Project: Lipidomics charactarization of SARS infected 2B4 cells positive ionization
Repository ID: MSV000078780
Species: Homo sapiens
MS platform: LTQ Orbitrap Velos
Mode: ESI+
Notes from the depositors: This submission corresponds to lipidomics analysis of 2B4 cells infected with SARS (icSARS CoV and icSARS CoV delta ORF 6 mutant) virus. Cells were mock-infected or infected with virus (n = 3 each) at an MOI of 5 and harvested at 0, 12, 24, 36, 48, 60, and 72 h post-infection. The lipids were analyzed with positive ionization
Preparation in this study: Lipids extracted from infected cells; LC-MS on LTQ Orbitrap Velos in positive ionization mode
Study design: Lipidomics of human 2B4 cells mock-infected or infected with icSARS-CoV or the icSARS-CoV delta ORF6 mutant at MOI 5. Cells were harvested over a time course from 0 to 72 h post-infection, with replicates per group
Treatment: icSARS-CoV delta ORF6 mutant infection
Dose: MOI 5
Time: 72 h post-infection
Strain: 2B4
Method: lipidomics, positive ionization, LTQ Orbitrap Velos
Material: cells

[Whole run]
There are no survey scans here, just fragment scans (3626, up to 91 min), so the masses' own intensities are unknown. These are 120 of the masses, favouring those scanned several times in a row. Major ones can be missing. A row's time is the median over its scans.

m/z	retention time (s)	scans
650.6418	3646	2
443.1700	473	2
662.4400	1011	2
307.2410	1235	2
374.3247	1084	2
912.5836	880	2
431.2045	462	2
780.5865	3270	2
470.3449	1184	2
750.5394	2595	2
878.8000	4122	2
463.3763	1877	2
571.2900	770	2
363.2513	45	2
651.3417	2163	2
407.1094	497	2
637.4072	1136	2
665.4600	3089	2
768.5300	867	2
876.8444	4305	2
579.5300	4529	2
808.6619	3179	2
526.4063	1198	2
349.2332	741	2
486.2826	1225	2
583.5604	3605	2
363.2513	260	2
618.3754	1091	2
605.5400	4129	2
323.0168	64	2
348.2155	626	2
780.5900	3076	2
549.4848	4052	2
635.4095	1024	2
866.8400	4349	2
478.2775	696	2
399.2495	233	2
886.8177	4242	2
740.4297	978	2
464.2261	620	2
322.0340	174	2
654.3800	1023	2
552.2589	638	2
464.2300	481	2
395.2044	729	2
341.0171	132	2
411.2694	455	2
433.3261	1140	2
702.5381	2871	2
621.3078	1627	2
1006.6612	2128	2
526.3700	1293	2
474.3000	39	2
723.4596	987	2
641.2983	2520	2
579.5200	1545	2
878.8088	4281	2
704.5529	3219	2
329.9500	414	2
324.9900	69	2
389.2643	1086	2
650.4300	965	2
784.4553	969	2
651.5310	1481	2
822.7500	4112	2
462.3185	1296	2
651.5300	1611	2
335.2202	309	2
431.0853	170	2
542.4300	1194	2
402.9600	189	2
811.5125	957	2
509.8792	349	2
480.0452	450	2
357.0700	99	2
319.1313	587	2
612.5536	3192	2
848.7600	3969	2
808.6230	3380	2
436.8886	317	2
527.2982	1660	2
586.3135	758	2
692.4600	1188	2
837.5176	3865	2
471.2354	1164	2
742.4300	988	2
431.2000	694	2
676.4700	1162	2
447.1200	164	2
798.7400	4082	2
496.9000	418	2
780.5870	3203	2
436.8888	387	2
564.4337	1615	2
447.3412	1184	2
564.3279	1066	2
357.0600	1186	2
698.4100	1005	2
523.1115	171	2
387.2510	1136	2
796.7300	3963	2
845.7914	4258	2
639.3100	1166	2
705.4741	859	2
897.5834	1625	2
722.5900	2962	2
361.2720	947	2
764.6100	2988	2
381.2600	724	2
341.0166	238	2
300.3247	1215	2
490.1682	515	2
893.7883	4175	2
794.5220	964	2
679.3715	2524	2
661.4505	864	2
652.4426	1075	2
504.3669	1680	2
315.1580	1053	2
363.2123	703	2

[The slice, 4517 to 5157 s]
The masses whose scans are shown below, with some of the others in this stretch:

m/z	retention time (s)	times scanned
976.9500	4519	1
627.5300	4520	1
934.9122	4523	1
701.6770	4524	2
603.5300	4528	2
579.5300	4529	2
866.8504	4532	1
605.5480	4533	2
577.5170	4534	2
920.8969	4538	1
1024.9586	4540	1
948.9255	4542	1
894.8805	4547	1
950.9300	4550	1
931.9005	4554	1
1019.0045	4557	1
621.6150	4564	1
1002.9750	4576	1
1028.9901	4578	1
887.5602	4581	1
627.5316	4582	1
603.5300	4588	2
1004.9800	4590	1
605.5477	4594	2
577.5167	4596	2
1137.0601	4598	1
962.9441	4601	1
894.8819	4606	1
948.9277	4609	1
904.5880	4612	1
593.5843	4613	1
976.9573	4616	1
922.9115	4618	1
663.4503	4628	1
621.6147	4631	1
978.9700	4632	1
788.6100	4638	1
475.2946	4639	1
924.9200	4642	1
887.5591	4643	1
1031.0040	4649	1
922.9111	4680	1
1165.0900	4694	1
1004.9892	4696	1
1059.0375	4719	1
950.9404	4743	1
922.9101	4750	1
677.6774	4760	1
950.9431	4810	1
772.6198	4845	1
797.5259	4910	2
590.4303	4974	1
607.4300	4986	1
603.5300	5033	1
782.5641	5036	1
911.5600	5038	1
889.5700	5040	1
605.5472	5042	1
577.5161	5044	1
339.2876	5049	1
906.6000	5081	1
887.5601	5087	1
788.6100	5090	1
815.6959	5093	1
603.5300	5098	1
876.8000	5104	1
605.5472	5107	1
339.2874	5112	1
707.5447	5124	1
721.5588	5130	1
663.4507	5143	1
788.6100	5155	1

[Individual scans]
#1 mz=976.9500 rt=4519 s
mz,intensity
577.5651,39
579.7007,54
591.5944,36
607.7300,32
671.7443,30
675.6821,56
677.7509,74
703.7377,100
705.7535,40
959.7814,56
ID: Tentative composition C63H124NO5+. What was isolated is the M+2 isotope of that ion.

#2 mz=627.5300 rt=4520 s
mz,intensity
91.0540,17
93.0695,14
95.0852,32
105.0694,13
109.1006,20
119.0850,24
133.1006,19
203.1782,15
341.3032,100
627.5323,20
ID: Ion C41H71O4+, likely [M+H-H2O]+ of C41H72O5; structure open. Estimated probability 0.95. Likely class: Glycerolipids.
Peak formulas, by exact mass: 627.5323: C41H71O4+ precursor; 341.3032: C21H41O3+; 203.1782: C15H23+; 133.1006: C10H13+; 119.0850: C9H11+; 109.1006: C8H13+; 105.0694: C8H9+; 95.0852: C7H11+; 93.0695: C7H9+; 91.0540: C7H7+

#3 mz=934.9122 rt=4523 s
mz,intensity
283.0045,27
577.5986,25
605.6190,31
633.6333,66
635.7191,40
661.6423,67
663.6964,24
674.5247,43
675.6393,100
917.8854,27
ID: Tentative composition C60H120NO5+.

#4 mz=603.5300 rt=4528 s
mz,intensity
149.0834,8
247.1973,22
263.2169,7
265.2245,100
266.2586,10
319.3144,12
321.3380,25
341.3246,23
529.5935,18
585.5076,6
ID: Tentative composition C39H71O4+. This scan alone may not settle the call. Much of the strong signal is not assigned to this ion.

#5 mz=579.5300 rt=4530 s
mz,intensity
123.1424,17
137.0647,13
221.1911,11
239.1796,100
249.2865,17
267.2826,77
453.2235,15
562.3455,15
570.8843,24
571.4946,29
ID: Composition C37H71O4+; not identified further. This scan alone may not settle the call.

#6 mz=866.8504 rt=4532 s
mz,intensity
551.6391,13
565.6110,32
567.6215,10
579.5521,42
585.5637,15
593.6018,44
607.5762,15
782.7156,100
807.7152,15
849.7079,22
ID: Tentative composition C55H112NO5+. This scan alone may not settle the call. Much of the strong signal is not assigned to this ion.

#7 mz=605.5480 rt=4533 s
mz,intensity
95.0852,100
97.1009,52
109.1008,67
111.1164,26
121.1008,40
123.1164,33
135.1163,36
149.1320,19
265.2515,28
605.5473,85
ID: Composition C39H73O4+; not identified further. Estimated probability 1.00. Likely class: Glycerolipids.
Peak formulas, by exact mass: 605.5473: C39H73O4+ precursor; 265.2515: C18H33O+; 149.1320: C11H17+; 135.1163: C10H15+; 123.1164: C9H15+; 121.1008: C9H13+; 111.1164: C8H15+; 109.1008: C8H13+; 97.1009: C7H13+; 95.0852: C7H11+

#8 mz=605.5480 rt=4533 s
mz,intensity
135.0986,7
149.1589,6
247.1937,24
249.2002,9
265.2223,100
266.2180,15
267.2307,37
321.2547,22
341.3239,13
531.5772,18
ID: Composition C39H73O4+; not identified further. This scan alone may not settle the call.

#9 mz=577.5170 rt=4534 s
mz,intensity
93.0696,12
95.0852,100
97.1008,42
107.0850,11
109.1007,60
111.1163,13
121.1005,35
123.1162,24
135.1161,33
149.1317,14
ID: Composition C37H69O4+; not identified further. Estimated probability 1.00. Likely class: Glycerolipids.
Peak formulas, by exact mass: 149.1317: C11H17+; 135.1161: C10H15+; 123.1162: C9H15+; 121.1005: C9H13+; 111.1163: C8H15+; 109.1007: C8H13+; 107.0850: C8H11+; 97.1008: C7H13+; 95.0852: C7H11+; 93.0696: C7H9+

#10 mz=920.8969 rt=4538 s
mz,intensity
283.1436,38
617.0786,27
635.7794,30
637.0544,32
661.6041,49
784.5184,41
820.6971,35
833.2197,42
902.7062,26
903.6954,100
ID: Tentative composition C59H118NO5+. This scan alone may not settle the call.

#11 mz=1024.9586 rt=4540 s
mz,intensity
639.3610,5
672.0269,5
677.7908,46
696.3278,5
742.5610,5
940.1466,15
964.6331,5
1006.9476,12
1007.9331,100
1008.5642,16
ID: Tentative composition C67H126NO5+. Estimated probability 0.74.
Peak formulas, by exact mass: 1007.9331: C67H123O5+; 1006.9476: C67H124NO4+
Ranked candidates for C67H125NO5 [M+H]+: CCCC=CCC=CCC=CCCCCCCCC(=O)OCCCCCCCCCCCCCCCCCCCCCCCCCCCCCC(=O)NC(CO)C(O)C=CCCCCCCCCCCCCC (0.15); CCCC=CCC=CCCCCCCCC(=O)OCCCCCCCCCCCCCCC=CCCCCCCCCCCCCCCC(=O)NC(CO)C(O)C=CCCCCCCCCCCCCCCC (0.04); CCCC=CCC=CCCCCCCCC(=O)OCCCCCCCCCCCCCCC=CCCCCCCCCCCCCCC(=O)NC(CO)C(O)C=CCCCCCCCCCCCCCCCC (0.04); CCCC=CCC=CCCCCCCCC(=O)OCCCCCCCCCCCCCCC=CCCCCCCCCCCCCC(=O)NC(CO)C(O)C=CCCCCCCCCCCCCCCCCC (0.04); CCCC=CCC=CCCCCCCCC(=O)OCCCCCCCCCCCCCCC=CCCCCCCCCCCCCCCCC(=O)NC(CO)C(O)C=CCCCCCCCCCCCCCC (0.03); not listed (0.70)

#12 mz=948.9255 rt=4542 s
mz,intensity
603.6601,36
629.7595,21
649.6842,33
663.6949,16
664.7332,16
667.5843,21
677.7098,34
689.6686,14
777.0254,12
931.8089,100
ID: Tentative composition C61H122NO5+. This scan alone may not settle the call.

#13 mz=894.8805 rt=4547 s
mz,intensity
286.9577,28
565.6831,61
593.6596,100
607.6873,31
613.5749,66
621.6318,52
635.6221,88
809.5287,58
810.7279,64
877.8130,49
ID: Tentative composition C57H116NO5+.

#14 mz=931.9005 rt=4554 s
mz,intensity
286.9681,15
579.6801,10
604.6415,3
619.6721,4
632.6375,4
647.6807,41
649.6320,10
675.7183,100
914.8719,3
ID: Tentative composition C61H119O5+. This scan alone may not settle the call.

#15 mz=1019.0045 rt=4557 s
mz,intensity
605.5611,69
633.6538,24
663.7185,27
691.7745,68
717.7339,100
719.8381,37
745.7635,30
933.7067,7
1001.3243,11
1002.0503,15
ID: Tentative composition C66H132NO5+. This scan alone may not settle the call.

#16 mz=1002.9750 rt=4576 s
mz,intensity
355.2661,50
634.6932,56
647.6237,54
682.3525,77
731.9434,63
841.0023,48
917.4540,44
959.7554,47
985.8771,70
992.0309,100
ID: Tentative composition C65H128NO5+. This scan alone may not settle the call.

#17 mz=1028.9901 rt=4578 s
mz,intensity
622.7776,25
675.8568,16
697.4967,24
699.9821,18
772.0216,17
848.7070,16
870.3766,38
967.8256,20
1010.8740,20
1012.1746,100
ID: Tentative composition C67H130NO5+. This scan alone may not settle the call. Much of the strong signal is not assigned to this ion.

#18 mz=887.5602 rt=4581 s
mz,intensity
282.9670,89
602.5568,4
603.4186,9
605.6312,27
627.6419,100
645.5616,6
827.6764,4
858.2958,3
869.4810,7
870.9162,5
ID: Composition C45H85NaO13P+; not identified further. This scan alone may not settle the call.

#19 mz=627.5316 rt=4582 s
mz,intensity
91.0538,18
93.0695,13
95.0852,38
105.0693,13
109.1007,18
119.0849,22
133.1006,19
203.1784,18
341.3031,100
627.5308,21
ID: Ion C41H71O4+, likely [M+H-H2O]+ of C41H72O5; structure open. Estimated probability 0.95. Likely class: Glycerolipids.
Peak formulas, by exact mass: 627.5308: C41H71O4+ precursor; 341.3031: C21H41O3+; 203.1784: C15H23+; 133.1006: C10H13+; 119.0849: C9H11+; 109.1007: C8H13+; 105.0693: C8H9+; 95.0852: C7H11+; 93.0695: C7H9+; 91.0538: C7H7+

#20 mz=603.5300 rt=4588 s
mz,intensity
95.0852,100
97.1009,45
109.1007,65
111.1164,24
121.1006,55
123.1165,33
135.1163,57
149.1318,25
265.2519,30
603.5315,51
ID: Ion C39H71O4+, likely [M+H-H2O]+ of C39H72O5; structure open. Estimated probability 0.95. Likely class: Glycerolipids.
Peak formulas, by exact mass: 603.5315: C39H71O4+ precursor; 265.2519: C18H33O+; 149.1318: C11H17+; 135.1163: C10H15+; 123.1165: C9H15+; 121.1006: C9H13+; 111.1164: C8H15+; 109.1007: C8H13+; 97.1009: C7H13+; 95.0852: C7H11+

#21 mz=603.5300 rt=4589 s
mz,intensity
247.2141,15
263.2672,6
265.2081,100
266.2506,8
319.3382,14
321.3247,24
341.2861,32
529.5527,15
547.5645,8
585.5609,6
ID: Composition C39H71O4+; not identified further. This scan alone may not settle the call. Much of the strong signal is not assigned to this ion.

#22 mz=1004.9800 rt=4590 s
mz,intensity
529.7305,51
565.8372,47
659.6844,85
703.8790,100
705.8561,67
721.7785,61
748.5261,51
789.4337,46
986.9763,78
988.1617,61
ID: Tentative composition C65H128NO5+. What was isolated is the M+2 isotope of that ion.

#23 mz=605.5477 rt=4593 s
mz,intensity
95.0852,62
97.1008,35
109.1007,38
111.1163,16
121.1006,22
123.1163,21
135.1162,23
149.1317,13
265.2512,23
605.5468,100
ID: Ion C39H73O4+, likely [M+H-H2O]+ of C39H74O5; structure open. Estimated probability 0.95. Likely class: Glycerolipids.
Peak formulas, by exact mass: 605.5468: C39H73O4+ precursor; 265.2512: C18H33O+; 149.1317: C11H17+; 135.1162: C10H15+; 123.1163: C9H15+; 121.1006: C9H13+; 111.1163: C8H15+; 109.1007: C8H13+; 97.1008: C7H13+; 95.0852: C7H11+

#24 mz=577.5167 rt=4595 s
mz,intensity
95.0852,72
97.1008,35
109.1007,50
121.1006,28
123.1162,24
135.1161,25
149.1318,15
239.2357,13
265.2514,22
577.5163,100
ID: Composition C37H69O4+; not identified further. Estimated probability 1.00. Likely class: Glycerolipids.
Peak formulas, by exact mass: 577.5163: C37H69O4+ precursor; 265.2514: C18H33O+; 239.2357: C16H31O+; 149.1318: C11H17+; 135.1161: C10H15+; 123.1162: C9H15+; 121.1006: C9H13+; 109.1007: C8H13+; 97.1008: C7H13+; 95.0852: C7H11+

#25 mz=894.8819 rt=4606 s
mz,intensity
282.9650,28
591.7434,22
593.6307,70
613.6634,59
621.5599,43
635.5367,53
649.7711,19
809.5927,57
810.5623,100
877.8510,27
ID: Tentative composition C57H116NO5+. This scan alone may not settle the call.

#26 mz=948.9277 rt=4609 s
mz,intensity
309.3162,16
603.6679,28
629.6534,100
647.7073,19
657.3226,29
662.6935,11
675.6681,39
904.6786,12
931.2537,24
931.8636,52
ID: Tentative composition C61H122NO5+.

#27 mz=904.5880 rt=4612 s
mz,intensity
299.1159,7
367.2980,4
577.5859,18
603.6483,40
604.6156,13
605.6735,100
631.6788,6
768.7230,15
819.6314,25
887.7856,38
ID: Tentative composition C47H87NO13P+. This scan alone may not settle the call. Much of the strong signal is not assigned to this ion.

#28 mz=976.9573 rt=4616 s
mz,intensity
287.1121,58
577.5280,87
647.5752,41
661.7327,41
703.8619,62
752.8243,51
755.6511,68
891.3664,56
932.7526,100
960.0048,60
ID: Tentative composition C63H126NO5+. This scan alone may not settle the call.

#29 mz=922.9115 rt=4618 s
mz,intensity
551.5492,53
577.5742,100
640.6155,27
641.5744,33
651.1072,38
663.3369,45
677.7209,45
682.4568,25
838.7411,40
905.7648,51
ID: Tentative composition C59H120NO5+. This scan alone may not settle the call.

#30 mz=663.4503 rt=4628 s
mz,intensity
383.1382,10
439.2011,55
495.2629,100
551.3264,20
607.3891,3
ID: [M+H]+ of C42H63O4P; probably Tris(2,4-di-tert-butylphenyl)phosphate, CC(C)(C)c1ccc(OP(=O)(Oc2ccc(C(C)(C)C)cc2C(C)(C)C)Oc2ccc(C(C)(C)C)cc2C(C)(C)C)c(C(C)(C)C)c1 or a near isomer. Estimated probability 0.83. Likely class: Organic phosphoric acids and derivatives.
Peak formulas, by exact mass: 551.3264: C34H48O4P+; 495.2629: C30H40O4P+; 439.2011: C26H32O4P+; 383.1382: C22H24O4P+
Ranked candidates for C42H63O4P [M+H]+: Tris(2,4-di-tert-butylphenyl)phosphate, CC(C)(C)c1ccc(OP(=O)(Oc2ccc(C(C)(C)C)cc2C(C)(C)C)Oc2ccc(C(C)(C)C)cc2C(C)(C)C)c(C(C)(C)C)c1 (0.43); tris(3,5-ditert-butylphenyl) phosphate, CC(C)(C)c1cc(OP(=O)(Oc2cc(C(C)(C)C)cc(C(C)(C)C)c2)Oc2cc(C(C)(C)C)cc(C(C)(C)C)c2)cc(C(C)(C)C)c1 (0.03); not listed (0.54)

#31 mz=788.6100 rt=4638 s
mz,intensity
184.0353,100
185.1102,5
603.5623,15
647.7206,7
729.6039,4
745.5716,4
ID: Tentative composition C44H87NO8P+. This scan alone may not settle the call. Estimated probability 0.65.
Peak formulas, by exact mass: 184.0353: C4H11NO5P+

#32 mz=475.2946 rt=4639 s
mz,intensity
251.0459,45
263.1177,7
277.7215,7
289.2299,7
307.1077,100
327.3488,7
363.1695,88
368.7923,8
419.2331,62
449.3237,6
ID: Ion C28H44O4P+, likely [M+H]+ of C28H43O4P; structure open. Estimated probability 0.97. Likely class: Organic phosphoric acids and derivatives.
Peak formulas, by exact mass: 419.2331: C24H36O4P+; 363.1695: C20H28O4P+; 307.1077: C16H20O4P+; 251.0459: C12H12O4P+
Ranked candidates for C28H43O4P [M+H]+: bis(2,4-ditert-butylphenyl) hydrogen phosphate, CC(C)(C)c1ccc(OP(=O)(O)Oc2ccc(C(C)(C)C)cc2C(C)(C)C)c(C(C)(C)C)c1 (0.35); not listed (0.65)

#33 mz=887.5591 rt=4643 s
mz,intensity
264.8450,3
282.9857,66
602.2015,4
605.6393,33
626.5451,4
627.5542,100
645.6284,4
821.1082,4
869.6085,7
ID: Tentative composition C52H80NaO10+.

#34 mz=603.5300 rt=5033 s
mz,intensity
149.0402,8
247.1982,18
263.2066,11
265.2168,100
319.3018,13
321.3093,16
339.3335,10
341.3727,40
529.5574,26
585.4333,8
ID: Tentative composition C39H71O4+. This scan alone may not settle the call.

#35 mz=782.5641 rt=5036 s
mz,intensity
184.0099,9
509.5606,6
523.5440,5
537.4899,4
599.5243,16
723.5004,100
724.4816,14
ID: Tentative composition C44H81NO8P+. This scan alone may not settle the call.

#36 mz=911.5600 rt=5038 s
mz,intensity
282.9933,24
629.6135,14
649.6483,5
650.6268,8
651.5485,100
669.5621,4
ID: A weak lead: PI 38:3, C47H85O13P, [M+Na]+. This scan alone may not settle the call. Estimated probability 0.57.
Peak formulas, by exact mass: 651.5485: C38H76NaO6+

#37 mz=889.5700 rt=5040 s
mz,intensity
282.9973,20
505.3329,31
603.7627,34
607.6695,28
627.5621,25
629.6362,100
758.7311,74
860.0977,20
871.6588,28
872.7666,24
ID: Tentative composition C47H84O13P+. What was isolated is the M+2 isotope of that ion.

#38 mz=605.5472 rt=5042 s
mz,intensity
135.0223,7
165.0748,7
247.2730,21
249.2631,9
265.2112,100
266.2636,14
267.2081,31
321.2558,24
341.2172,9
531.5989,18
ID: Composition C39H73O4+; not identified further. This scan alone may not settle the call.

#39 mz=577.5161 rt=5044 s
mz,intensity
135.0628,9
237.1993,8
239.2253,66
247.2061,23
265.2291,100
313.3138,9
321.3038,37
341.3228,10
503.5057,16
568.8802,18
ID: Composition C37H69O4+; not identified further. This scan alone may not settle the call.

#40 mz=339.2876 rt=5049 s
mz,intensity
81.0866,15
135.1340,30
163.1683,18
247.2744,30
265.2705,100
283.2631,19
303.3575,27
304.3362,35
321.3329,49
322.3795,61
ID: Composition C21H39O3+; not identified further. This scan alone may not settle the call. Much of the strong signal is not assigned to this ion.

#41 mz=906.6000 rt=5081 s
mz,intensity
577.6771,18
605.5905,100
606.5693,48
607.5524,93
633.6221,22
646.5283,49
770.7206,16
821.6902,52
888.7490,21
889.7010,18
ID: Tentative composition C47H89NO13P+. Another ion of the same compound would help confirm this.

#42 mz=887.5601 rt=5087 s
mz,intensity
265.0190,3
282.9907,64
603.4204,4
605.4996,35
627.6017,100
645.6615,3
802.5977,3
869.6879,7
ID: Tentative composition C47H84O13P+. This scan alone may not settle the call.

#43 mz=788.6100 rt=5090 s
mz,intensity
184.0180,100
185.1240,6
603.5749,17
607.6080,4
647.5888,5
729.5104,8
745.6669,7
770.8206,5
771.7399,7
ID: Tentative composition C44H87NO8P+. This scan alone may not settle the call. Much of the strong signal is not assigned to this ion.

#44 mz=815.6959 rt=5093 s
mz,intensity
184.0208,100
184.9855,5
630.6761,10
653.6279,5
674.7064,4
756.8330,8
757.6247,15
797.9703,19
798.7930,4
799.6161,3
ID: Tentative composition C47H96N2O6P+. Much of the strong signal is not assigned to this ion.

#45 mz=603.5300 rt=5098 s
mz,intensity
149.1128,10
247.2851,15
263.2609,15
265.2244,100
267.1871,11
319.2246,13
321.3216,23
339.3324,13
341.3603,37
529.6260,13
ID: Tentative composition C39H71O4+. This scan alone may not settle the call. Much of the strong signal is not assigned to this ion.

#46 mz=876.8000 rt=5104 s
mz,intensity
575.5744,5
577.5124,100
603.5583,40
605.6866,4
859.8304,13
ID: Tentative composition C55H106NO6+. This scan alone may not settle the call. Much of the strong signal is not assigned to this ion.

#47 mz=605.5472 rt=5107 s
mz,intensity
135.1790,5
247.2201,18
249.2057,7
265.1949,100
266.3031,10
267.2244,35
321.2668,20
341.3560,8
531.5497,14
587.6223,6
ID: Tentative composition C39H73O4+. Estimated probability 0.57.
Peak formulas, by exact mass: 531.5497: C37H71O+; 265.1949: C20H25+; 249.2057: C13H29O4+

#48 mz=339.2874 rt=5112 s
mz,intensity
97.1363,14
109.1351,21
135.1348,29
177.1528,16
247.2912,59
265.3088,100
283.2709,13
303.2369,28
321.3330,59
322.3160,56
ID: Composition C21H39O3+; not identified further. This scan alone may not settle the call. Much of the strong signal is not assigned to this ion.

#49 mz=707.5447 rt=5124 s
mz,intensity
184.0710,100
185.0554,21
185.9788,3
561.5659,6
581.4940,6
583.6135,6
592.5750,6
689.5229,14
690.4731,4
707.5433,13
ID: Tentative composition C41H76N2O5P+. Much of the strong signal is not assigned to this ion.

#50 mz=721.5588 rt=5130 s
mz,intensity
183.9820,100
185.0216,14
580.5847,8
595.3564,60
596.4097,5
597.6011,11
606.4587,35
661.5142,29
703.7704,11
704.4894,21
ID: Tentative composition C42H78N2O5P+. This scan alone may not settle the call. Much of the strong signal is not assigned to this ion.

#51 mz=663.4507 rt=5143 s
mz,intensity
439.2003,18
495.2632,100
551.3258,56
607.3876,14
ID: [M+H]+ of C42H63O4P; probably Tris(2,4-di-tert-butylphenyl)phosphate, CC(C)(C)c1ccc(OP(=O)(Oc2ccc(C(C)(C)C)cc2C(C)(C)C)Oc2ccc(C(C)(C)C)cc2C(C)(C)C)c(C(C)(C)C)c1 or a near isomer. Estimated probability 0.75. Likely class: Organic phosphoric acids and derivatives.
Peak formulas, by exact mass: 607.3876: C38H56O4P+; 551.3258: C34H48O4P+; 495.2632: C30H40O4P+; 439.2003: C26H32O4P+
Ranked candidates for C42H63O4P [M+H]+: Tris(2,4-di-tert-butylphenyl)phosphate, CC(C)(C)c1ccc(OP(=O)(Oc2ccc(C(C)(C)C)cc2C(C)(C)C)Oc2ccc(C(C)(C)C)cc2C(C)(C)C)c(C(C)(C)C)c1 (0.43); tris(3,5-ditert-butylphenyl) phosphate, CC(C)(C)c1cc(OP(=O)(Oc2cc(C(C)(C)C)cc(C(C)(C)C)c2)Oc2cc(C(C)(C)C)cc(C(C)(C)C)c2)cc(C(C)(C)C)c1 (0.04); not listed (0.53)

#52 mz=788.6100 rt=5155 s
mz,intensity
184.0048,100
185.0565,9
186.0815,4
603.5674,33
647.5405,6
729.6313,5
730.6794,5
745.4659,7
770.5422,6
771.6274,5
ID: Tentative composition C44H87NO8P+. This scan alone may not settle the call.

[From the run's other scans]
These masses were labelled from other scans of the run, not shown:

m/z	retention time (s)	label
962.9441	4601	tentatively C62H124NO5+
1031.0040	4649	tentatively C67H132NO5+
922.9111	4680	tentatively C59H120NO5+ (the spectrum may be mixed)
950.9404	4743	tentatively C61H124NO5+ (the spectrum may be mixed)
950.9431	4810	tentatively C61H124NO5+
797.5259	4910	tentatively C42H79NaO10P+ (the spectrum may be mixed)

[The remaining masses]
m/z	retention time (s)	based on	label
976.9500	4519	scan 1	perhaps an isotope peak of C63H124NO5+
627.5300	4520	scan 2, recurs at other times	probably C41H72O5 [M+H-H2O]+ (perhaps background, or a peak's tail)
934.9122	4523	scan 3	tentatively C60H120NO5+
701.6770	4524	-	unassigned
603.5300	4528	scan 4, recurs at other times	tentatively C39H71O4+ (the spectrum may be mixed) (perhaps background, or a peak's tail)
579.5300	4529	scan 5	probably C37H71O4+
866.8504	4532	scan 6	tentatively C55H112NO5+ (the spectrum may be mixed)
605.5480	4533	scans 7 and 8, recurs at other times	C39H73O4+ (perhaps background, or a peak's tail)
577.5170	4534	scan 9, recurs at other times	C37H69O4+ (perhaps background, or a peak's tail)
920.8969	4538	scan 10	tentatively C59H118NO5+
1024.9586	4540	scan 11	tentatively C67H126NO5+
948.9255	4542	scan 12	tentatively C61H122NO5+
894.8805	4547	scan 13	tentatively C57H116NO5+
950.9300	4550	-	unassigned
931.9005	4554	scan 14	tentatively C61H119O5+
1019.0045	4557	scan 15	tentatively C66H132NO5+
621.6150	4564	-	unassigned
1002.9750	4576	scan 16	tentatively C65H128NO5+
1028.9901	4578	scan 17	tentatively C67H130NO5+ (the spectrum may be mixed)
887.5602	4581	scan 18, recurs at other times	probably C45H85NaO13P+ (perhaps background, or a peak's tail)
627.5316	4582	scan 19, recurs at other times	probably C41H72O5 [M+H-H2O]+ (perhaps background, or a peak's tail)
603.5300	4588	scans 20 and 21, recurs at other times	probably C39H72O5 [M+H-H2O]+ (perhaps background, or a peak's tail)
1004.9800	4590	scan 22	perhaps an isotope peak of C65H128NO5+
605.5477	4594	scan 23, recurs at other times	probably C39H74O5 [M+H-H2O]+ (perhaps background, or a peak's tail)
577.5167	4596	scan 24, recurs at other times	C37H69O4+ (perhaps background, or a peak's tail)
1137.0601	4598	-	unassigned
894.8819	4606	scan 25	tentatively C57H116NO5+
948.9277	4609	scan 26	tentatively C61H122NO5+
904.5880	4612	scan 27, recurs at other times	tentatively C47H87NO13P+ (the spectrum may be mixed) (perhaps background, or a peak's tail)
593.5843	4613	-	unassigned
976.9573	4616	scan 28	tentatively C63H126NO5+
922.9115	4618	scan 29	tentatively C59H120NO5+
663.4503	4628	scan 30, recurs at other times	likely Tris(2,4-di-tert-butylphenyl)phosphate or an isomer, C42H63O4P [M+H]+, usually a lab contaminant (perhaps background, or a peak's tail)
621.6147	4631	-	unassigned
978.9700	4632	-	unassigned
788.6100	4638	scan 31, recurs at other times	tentatively C44H87NO8P+ (perhaps background, or a peak's tail)
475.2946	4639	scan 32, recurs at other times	probably C28H43O4P [M+H]+ (perhaps background, or a peak's tail)
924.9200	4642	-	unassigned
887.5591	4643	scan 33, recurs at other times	tentatively C52H80NaO10+ (perhaps background, or a peak's tail)
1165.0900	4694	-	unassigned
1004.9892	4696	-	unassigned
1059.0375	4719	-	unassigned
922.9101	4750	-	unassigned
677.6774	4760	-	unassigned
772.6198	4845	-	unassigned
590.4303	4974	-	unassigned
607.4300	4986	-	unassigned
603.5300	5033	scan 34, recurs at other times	tentatively C39H71O4+ (perhaps background, or a peak's tail)
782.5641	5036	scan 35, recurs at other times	tentatively C44H81NO8P+ (perhaps background, or a peak's tail)
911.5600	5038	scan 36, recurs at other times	tentatively PI 38:3, C47H85O13P [M+Na]+ (perhaps background, or a peak's tail)
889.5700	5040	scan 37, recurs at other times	perhaps an isotope peak of C47H84O13P+ (perhaps background, or a peak's tail)
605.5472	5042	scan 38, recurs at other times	probably C39H73O4+ (perhaps background, or a peak's tail)
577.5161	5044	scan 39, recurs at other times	probably C37H69O4+ (perhaps background, or a peak's tail)
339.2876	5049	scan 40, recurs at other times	probably C21H39O3+ (the spectrum may be mixed) (perhaps background, or a peak's tail)
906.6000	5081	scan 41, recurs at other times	tentatively C47H89NO13P+ (perhaps background, or a peak's tail)
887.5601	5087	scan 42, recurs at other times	tentatively C47H84O13P+ (perhaps background, or a peak's tail)
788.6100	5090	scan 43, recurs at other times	tentatively C44H87NO8P+ (the spectrum may be mixed) (perhaps background, or a peak's tail)
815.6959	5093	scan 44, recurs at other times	tentatively C47H96N2O6P+ (the spectrum may be mixed) (perhaps background, or a peak's tail)
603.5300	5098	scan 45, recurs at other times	tentatively C39H71O4+ (the spectrum may be mixed) (perhaps background, or a peak's tail)
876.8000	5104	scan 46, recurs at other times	tentatively C55H106NO6+ (the spectrum may be mixed) (perhaps background, or a peak's tail)
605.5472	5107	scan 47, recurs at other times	tentatively C39H73O4+ (perhaps background, or a peak's tail)
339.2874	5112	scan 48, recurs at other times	probably C21H39O3+ (the spectrum may be mixed) (perhaps background, or a peak's tail)
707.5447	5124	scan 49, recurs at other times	tentatively C41H76N2O5P+ (the spectrum may be mixed) (perhaps background, or a peak's tail)
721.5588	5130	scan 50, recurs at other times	tentatively C42H78N2O5P+ (the spectrum may be mixed) (perhaps background, or a peak's tail)
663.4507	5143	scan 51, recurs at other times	likely Tris(2,4-di-tert-butylphenyl)phosphate or an isomer, C42H63O4P [M+H]+, usually a lab contaminant (perhaps background, or a peak's tail)
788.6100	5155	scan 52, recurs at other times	tentatively C44H87NO8P+ (perhaps background, or a peak's tail)